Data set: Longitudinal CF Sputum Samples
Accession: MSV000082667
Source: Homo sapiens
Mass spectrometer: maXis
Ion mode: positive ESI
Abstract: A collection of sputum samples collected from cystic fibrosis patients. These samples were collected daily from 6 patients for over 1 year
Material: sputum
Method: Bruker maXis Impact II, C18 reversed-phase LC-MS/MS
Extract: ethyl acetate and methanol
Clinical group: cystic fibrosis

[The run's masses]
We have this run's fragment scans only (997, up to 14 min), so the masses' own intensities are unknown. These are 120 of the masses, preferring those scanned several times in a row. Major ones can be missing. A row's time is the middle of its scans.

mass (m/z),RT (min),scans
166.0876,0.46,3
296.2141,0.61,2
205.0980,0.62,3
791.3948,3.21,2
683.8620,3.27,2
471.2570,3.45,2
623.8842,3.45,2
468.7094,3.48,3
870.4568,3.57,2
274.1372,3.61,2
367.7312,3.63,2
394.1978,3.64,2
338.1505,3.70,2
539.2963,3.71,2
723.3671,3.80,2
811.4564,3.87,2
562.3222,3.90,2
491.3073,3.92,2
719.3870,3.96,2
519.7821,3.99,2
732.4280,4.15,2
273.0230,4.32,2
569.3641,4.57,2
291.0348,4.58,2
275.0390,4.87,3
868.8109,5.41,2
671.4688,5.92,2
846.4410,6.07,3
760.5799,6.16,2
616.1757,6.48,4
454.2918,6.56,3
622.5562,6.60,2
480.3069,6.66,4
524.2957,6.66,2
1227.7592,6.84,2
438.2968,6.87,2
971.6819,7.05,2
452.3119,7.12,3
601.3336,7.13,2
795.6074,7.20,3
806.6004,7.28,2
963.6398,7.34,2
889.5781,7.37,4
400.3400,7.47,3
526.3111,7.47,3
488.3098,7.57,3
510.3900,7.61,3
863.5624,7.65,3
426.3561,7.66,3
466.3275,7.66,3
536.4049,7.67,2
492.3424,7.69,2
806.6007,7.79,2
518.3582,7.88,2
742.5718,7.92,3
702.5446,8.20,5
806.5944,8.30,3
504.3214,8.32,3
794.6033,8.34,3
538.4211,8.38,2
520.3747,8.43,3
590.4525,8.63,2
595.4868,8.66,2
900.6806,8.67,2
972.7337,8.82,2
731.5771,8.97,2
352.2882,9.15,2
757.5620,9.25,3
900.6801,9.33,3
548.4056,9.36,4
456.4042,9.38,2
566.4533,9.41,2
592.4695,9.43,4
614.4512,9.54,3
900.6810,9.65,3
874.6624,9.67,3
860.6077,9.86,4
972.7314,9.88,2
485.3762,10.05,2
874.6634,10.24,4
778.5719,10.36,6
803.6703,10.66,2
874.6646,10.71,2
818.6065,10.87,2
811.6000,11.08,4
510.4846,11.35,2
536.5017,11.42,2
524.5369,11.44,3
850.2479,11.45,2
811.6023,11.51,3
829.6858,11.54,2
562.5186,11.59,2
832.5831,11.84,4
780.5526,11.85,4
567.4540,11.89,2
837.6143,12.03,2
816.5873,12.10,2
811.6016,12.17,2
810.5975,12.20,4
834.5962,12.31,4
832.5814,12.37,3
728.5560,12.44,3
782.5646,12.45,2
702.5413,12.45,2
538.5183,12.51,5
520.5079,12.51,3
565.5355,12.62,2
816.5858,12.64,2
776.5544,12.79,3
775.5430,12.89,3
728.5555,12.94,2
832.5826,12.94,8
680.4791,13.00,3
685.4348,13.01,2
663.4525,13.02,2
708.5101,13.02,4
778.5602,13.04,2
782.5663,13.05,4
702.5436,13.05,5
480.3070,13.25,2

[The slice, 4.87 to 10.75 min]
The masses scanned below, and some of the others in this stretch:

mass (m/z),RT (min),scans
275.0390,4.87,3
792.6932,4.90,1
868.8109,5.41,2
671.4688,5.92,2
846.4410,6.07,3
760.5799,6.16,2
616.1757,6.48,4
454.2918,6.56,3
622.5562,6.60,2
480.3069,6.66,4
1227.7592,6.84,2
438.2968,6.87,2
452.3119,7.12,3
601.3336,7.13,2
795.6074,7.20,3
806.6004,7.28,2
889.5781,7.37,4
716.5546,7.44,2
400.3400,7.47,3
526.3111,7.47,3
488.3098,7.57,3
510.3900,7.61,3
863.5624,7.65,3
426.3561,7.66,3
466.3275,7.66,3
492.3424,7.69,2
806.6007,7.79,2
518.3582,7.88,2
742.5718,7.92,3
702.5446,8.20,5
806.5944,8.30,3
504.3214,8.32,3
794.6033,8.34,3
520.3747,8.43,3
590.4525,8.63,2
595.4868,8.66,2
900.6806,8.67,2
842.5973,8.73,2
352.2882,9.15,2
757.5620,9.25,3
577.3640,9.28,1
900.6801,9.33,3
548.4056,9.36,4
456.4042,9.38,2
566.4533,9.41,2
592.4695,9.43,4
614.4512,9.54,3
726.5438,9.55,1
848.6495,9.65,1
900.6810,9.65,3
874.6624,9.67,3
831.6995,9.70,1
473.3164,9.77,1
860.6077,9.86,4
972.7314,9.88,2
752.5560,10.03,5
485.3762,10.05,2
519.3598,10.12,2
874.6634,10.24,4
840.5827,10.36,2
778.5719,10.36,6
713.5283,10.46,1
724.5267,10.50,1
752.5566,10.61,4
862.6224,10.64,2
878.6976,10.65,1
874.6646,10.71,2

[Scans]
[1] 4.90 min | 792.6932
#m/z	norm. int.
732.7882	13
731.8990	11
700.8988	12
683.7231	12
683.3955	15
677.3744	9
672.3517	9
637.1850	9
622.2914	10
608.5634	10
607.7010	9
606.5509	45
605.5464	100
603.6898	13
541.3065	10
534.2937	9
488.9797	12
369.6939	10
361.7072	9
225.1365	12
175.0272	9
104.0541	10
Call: Unassigned.

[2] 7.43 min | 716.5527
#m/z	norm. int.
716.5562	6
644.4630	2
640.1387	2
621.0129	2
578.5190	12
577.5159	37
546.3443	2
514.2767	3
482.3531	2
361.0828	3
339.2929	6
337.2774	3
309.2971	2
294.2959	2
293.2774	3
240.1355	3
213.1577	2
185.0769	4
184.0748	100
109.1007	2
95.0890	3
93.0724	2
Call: Likely formula C40H78NO7P ([M+H]+, ion C40H79NO7P+). Confidence 0.81.
Assigned peaks:
577.5159 C37H69O4+ loss of C3H10NO3P
716.5562 C40H79NO7P+ precursor

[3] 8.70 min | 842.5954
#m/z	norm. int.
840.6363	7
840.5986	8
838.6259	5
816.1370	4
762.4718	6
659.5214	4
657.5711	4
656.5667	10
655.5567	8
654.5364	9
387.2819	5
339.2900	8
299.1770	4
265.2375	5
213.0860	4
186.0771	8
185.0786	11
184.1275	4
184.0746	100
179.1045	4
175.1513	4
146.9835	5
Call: Best ion formula, uncertain: C48H86NNaO7P+. This ion alone may not settle the call. Confidence 0.52.
Assigned peaks:
146.9835 C4H4O4P+
339.2900 C21H39O3+
656.5667 C37H80NNaO4P+ loss of C11H6O3

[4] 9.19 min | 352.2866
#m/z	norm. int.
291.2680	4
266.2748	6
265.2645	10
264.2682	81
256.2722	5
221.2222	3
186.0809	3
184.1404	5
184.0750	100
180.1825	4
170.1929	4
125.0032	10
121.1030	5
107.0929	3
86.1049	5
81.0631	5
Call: Ranked ion formulas (unconfirmed): C21H38NO3+ 0.17.

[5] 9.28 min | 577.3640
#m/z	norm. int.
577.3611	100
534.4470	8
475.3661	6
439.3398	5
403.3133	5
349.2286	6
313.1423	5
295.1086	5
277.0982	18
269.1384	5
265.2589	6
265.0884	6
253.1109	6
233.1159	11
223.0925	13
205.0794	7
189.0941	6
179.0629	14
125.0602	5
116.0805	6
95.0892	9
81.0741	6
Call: Small ions: 125.0602 C7H9O2+, 116.0805 C4H10N3O+.

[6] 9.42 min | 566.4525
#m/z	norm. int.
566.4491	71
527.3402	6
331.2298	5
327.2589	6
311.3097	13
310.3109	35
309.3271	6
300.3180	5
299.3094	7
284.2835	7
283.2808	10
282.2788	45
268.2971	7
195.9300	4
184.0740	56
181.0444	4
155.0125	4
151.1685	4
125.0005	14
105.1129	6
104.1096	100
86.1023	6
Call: Composition C30H65NO6P+; not identified further. Confidence 0.98. Likely class: Glycerophospholipids.
Assigned peaks:
125.0005 C2H6O4P+
268.2971 C18H38N+
282.2788 C18H36NO+
310.3109 C20H40NO+
566.4491 C30H65NO6P+ precursor

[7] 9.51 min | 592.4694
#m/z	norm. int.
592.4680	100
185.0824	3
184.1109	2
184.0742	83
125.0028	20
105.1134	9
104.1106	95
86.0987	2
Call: Composition C32H67NO6P+; not identified further.

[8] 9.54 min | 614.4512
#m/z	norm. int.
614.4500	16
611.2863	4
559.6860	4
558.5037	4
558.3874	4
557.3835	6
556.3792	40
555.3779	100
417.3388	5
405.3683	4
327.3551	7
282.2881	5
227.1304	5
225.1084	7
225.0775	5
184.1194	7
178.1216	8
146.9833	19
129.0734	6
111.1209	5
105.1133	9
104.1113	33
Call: A weak lead: LPC O-24:1, C32H66NO6P, [M+Na]+. This scan alone may not settle the call. Confidence 0.68.
Assigned peaks:
146.9833 C4H4O4P+
178.1216 C11H16NO+
555.3779 C29H57NaO6P+ loss of C3H9N
558.3874 C28H58NNaO6P+ loss of C4H8
614.4500 C32H66NNaO6P+ precursor

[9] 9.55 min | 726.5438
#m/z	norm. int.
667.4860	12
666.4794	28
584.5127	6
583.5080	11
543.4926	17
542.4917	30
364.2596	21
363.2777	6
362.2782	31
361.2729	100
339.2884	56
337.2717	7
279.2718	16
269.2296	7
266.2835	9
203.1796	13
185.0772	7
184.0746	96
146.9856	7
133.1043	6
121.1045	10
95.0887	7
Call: Likely the lipid PE O-36:4 (C41H76NO7P, [M+H]+). Confidence 0.77.
Assigned peaks:
203.1796 C15H23+
266.2835 C18H36N+
337.2717 C21H37O3+
339.2884 C21H39O3+
361.2729 C23H37O3+
542.4917 C36H64NO2+ loss of C5H13O5P
583.5080 C39H67O3+
584.5127 C35H71NO3P+ loss of C6H6O4
666.4794 C38H69NO6P+ loss of C3H8O

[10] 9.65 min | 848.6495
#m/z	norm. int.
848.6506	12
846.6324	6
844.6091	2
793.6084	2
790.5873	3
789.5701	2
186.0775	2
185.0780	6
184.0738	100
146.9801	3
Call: A weak lead: PC O-42:6, C50H90NO7P, [M+H]+. This scan alone may not settle the call. Confidence 0.66.

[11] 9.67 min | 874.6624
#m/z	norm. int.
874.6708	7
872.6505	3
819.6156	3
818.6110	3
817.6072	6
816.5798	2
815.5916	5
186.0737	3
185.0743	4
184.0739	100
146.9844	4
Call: A weak lead: PC O-44:7, C52H92NO7P, [M+H]+. This scan alone may not settle the call. Confidence 0.69.
Assigned peaks:
146.9844 C4H4O4P+
815.5916 C49H84O7P+ loss of C3H9N
817.6072 C49H86O7P+ loss of C3H7N
874.6708 C52H93NO7P+ precursor

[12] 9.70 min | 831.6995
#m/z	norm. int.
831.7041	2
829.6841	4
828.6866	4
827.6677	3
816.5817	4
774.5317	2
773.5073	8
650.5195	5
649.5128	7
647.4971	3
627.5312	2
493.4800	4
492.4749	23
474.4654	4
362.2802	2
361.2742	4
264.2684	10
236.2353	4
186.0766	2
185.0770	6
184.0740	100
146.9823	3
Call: Likely the lipid PC O-40:1 (C48H96NO7P, [M+H]+). What was isolated is the M+1 isotope of that ion. Confidence 0.79.

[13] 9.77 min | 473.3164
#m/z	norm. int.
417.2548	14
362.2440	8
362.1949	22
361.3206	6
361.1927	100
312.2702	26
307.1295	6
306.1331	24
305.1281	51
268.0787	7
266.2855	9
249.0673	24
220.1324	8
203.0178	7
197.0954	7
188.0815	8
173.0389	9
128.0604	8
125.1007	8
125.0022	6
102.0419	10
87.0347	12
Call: Likely formula C29H45O3P ([M+H]+, ion C29H46O3P+). Confidence 0.87.
Assigned peaks:
305.1281 C17H22O3P+ loss of C12H24
361.1927 C21H30O3P+ loss of C8H16
417.2548 C25H38O3P+ loss of C4H8
Possible structures for C29H45O3P [M+H]+ (probability):
0.29 bis(2,4-ditert-butylphenyl) methyl phosphite, COP(Oc1ccc(C(C)(C)C)cc1C(C)(C)C)Oc1ccc(C(C)(C)C)cc1C(C)(C)C
0.09 CC(C)(C)c1ccc(OP(C)(=O)Oc2ccc(C(C)(C)C)cc2C(C)(C)C)c(C(C)(C)C)c1
0.04 Cc1cc(C(C)(C)C)c(OP(O)Oc2ccc(C(C)(C)C)cc2C(C)(C)C)c(C(C)(C)C)c1
0.58 not listed

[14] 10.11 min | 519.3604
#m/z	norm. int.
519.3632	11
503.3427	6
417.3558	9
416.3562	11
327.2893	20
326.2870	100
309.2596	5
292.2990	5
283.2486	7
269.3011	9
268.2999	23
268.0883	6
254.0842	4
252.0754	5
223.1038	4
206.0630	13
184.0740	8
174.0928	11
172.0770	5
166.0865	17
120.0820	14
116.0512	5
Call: Likely formula C30H50N2O3S ([M+H]+, ion C30H51N2O3S+). Confidence 0.95.
Assigned peaks:
116.0512 C5H10NS+
166.0865 C9H12NO2+
174.0928 C8H16NOS+
206.0630 C11H12NOS+
254.0842 C12H16NO3S+
268.2999 C18H38N+
292.2990 C20H38N+
309.2596 C20H37S+
326.2870 C20H40NS+ loss of C10H11NO3
417.3558 C28H49S+ loss of C2H2N2O3
519.3632 C30H51N2O3S+ precursor
Possible structures for C30H50N2O3S [M+H]+ (probability):
0.21 CCCCCCCCC=CCCCCCCCCNC(CS)C(=O)NC(Cc1ccccc1)C(=O)O (in silico)
0.79 not listed

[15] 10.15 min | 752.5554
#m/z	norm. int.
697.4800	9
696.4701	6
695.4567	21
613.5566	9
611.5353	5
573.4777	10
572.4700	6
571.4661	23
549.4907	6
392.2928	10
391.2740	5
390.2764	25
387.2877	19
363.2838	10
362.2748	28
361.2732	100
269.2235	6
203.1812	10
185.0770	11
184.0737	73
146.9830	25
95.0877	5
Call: Composition C43H79NO7P+; not identified further. Confidence 0.99.
Assigned peaks:
146.9830 C4H4O4P+
269.2235 C20H29+
361.2732 C23H37O3+
387.2877 C25H39O3+
611.5353 C41H71O3+ loss of C2H8NO4P
613.5566 C41H73O3+ loss of C2H6NO4P

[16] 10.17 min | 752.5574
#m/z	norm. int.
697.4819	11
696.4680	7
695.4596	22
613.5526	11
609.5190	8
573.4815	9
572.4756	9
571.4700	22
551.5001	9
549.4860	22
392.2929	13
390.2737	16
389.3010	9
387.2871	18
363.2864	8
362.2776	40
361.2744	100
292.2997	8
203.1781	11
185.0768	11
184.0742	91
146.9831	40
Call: Composition C43H79NO7P+; not identified further. Confidence 0.91.
Assigned peaks:
146.9831 C4H4O4P+
203.1781 C15H23+
292.2997 C20H38N+
361.2744 C23H37O3+
363.2864 C23H39O3+
387.2871 C25H39O3+
389.3010 C25H41O3+
390.2737 C20H41NO4P+
549.4860 C35H65O4+
551.5001 C35H67O4+
571.4700 C37H63O4+ loss of C6H16NO3P
613.5526 C41H73O3+ loss of C2H6NO4P

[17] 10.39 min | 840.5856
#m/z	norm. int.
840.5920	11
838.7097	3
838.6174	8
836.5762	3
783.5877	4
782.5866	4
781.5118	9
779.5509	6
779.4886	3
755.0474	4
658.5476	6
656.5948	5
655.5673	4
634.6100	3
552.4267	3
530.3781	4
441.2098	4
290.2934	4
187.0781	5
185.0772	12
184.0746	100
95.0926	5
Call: Composition C48H84NNaO7P+; not identified further. Confidence 0.94. Likely class: Glycerophospholipids. This ion alone may not settle the call.
Assigned peaks:
781.5118 C45H75NaO7P+ loss of C3H9N
840.5920 C48H84NNaO7P+ precursor

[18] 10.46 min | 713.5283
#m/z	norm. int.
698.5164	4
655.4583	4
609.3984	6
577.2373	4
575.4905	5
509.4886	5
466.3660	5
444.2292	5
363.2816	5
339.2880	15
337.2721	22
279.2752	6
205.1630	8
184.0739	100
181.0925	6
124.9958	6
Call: A weak lead: PC O-32:4, C40H74NO7P, [M+H]+. What was isolated is the M+1 isotope of that ion. Confidence 0.60.

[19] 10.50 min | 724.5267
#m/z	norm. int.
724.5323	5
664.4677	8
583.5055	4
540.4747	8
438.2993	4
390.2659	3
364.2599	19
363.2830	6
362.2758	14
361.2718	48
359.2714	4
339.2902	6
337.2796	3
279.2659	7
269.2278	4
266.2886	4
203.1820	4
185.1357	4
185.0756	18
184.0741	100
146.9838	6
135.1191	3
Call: Composition C41H75NO7P+; not identified further. Confidence 0.99. Likely class: Glycerophospholipids.
Assigned peaks:
146.9838 C4H4O4P+
269.2278 C20H29+
279.2659 C19H35O+
339.2902 C21H39O3+
361.2718 C23H37O3+
540.4747 C36H62NO2+ loss of C5H13O5P
583.5055 C39H67O3+ loss of C2H8NO4P
664.4677 C38H67NO6P+ loss of C3H8O
724.5323 C41H75NO7P+ precursor

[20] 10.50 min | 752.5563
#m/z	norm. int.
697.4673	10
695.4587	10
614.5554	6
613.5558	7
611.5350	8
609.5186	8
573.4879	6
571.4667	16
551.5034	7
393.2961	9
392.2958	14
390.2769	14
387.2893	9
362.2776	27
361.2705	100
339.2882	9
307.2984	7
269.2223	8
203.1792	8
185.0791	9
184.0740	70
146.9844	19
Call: Composition C43H79NO7P+; not identified further. Confidence 0.99. Likely class: Glycerophospholipids.
Assigned peaks:
146.9844 C4H4O4P+
203.1792 C15H23+
307.2984 C21H39O+
339.2882 C21H39O3+
361.2705 C23H37O3+
387.2893 C25H39O3+
392.2958 C27H38NO+
393.2961 C24H41O4+
551.5034 C35H67O4+
573.4879 C37H65O4+ loss of C6H14NO3P
611.5350 C41H71O3+ loss of C2H8NO4P
613.5558 C41H73O3+ loss of C2H6NO4P

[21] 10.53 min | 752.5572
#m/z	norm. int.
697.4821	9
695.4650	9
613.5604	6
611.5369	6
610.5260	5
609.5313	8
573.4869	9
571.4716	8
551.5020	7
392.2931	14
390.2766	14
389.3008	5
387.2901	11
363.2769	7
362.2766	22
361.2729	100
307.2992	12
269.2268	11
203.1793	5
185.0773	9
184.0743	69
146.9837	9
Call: Composition C43H79NO7P+; not identified further. Confidence 0.93.
Assigned peaks:
146.9837 C4H4O4P+
203.1793 C15H23+
269.2268 C20H29+
307.2992 C21H39O+
361.2729 C23H37O3+
387.2901 C25H39O3+
389.3008 C25H41O3+
551.5020 C35H67O4+
571.4716 C37H63O4+ loss of C6H16NO3P
573.4869 C37H65O4+ loss of C6H14NO3P
610.5260 C37H73NO3P+ loss of C6H6O4
611.5369 C41H71O3+ loss of C2H8NO4P

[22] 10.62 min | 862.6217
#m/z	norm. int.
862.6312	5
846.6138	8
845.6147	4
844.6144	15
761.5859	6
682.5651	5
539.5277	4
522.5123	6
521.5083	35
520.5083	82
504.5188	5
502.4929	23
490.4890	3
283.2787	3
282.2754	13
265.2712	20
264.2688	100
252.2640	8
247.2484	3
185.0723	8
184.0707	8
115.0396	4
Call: Lipid Hex2Cer 18:1;O2/16:0 (C46H87NO13, [M+H]+), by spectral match. Double-bond positions are not determined.
Assigned peaks:
264.2688 C18H34N+
520.5083 C34H66NO2+
682.5651 C40H76NO7+ loss of C6H12O6
844.6144 C46H86NO12+ loss of H2O
862.6312 C46H88NO13+ precursor

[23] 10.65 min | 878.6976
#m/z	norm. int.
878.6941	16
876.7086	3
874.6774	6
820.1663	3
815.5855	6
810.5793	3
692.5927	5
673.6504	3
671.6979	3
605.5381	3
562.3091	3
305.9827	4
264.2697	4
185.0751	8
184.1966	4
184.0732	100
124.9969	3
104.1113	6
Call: Lipid: PC O-44:5 (C52H96NO7P, [M+H]+).
Assigned peaks:
264.2697 C18H34N+
692.5927 C39H83NO6P+ loss of C13H14O
878.6941 C52H97NO7P+ precursor

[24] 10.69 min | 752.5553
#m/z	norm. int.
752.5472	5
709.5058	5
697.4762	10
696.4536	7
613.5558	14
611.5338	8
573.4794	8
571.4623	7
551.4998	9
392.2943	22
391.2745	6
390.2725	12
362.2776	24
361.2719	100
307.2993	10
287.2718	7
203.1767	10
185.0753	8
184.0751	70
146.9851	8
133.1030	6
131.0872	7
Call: Composition C43H79NO7P+; not identified further. Confidence 0.93.
Assigned peaks:
146.9851 C4H4O4P+
287.2718 C21H35+
307.2993 C21H39O+
361.2719 C23H37O3+
390.2725 C20H41NO4P+
551.4998 C35H67O4+
613.5558 C41H73O3+ loss of C2H6NO4P

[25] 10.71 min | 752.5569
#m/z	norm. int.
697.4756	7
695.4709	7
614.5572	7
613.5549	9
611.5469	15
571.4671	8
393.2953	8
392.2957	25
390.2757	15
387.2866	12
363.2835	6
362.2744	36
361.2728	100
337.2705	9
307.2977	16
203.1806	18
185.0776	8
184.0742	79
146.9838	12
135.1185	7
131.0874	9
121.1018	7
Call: Composition C43H79NO7P+; not identified further. Confidence 0.99.
Assigned peaks:
121.1018 C9H13+
146.9838 C4H4O4P+
307.2977 C21H39O+
337.2705 C21H37O3+
361.2728 C23H37O3+
387.2866 C25H39O3+
392.2957 C27H38NO+
613.5549 C41H73O3+ loss of C2H6NO4P

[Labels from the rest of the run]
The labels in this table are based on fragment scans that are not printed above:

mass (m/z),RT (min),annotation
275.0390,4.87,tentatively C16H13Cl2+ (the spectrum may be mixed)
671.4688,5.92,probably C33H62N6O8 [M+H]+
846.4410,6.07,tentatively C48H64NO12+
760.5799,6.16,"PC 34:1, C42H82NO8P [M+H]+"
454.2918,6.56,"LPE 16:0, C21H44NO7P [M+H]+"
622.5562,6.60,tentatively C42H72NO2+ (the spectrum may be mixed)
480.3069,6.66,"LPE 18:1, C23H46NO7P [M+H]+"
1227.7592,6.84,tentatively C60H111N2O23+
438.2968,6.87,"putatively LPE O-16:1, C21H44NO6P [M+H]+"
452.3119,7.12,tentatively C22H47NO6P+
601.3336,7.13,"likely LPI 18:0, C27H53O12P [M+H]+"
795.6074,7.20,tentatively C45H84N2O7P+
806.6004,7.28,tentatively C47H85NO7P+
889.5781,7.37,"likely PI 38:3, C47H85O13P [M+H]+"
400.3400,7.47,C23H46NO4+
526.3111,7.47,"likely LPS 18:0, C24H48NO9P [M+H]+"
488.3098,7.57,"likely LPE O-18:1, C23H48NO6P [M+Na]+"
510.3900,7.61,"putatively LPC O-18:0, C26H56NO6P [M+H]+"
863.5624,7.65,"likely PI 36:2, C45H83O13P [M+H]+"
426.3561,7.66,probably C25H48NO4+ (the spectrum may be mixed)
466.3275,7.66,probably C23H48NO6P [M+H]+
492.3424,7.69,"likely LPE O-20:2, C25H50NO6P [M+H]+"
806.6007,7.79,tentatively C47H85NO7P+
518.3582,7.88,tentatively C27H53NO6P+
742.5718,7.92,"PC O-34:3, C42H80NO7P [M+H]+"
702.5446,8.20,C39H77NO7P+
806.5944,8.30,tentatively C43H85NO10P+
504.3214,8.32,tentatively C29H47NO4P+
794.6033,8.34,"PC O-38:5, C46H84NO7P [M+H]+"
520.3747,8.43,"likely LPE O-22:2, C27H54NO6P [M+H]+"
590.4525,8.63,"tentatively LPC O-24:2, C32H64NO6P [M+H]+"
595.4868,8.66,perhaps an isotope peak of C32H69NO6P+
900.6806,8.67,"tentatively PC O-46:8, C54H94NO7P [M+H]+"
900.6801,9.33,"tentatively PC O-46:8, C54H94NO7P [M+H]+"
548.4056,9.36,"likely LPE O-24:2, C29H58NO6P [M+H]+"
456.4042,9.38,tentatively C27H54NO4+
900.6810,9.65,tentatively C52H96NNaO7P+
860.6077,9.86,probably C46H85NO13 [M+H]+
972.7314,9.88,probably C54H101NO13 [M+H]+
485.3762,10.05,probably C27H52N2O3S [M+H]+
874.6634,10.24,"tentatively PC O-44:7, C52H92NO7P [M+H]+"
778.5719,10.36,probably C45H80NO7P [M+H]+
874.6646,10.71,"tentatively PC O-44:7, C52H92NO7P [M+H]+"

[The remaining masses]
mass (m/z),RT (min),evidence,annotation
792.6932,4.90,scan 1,no label
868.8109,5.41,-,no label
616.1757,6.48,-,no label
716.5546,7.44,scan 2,probably C40H78NO7P [M+H]+
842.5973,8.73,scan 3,tentatively C48H86NNaO7P+
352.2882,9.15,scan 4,no label
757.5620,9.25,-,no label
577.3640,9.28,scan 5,no label
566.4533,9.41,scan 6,C30H65NO6P+
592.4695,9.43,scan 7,probably C32H67NO6P+
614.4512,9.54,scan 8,"tentatively LPC O-24:1, C32H66NO6P [M+Na]+"
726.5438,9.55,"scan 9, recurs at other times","likely PE O-36:4, C41H76NO7P [M+H]+ (perhaps background, or a peak's tail)"
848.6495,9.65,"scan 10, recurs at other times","tentatively PC O-42:6, C50H90NO7P [M+H]+ (perhaps background, or a peak's tail)"
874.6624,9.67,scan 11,"tentatively PC O-44:7, C52H92NO7P [M+H]+"
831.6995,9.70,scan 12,perhaps an isotope peak of C48H97NO7P+
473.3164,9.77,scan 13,probably C29H45O3P [M+H]+
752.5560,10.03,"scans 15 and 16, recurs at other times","C43H79NO7P+ (perhaps background, or a peak's tail)"
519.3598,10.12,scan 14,probably C30H50N2O3S [M+H]+
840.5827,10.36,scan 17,probably C48H84NNaO7P+
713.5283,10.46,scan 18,perhaps an isotope peak of C40H75NO7P+
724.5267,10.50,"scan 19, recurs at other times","C41H75NO7P+ (perhaps background, or a peak's tail)"
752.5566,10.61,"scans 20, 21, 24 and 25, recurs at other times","C43H79NO7P+ (perhaps background, or a peak's tail)"
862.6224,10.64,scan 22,"putatively Hex2Cer 18:1;O2/16:0, C46H87NO13 [M+H]+"
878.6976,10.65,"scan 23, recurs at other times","PC O-44:5, C52H96NO7P [M+H]+ (perhaps background, or a peak's tail)"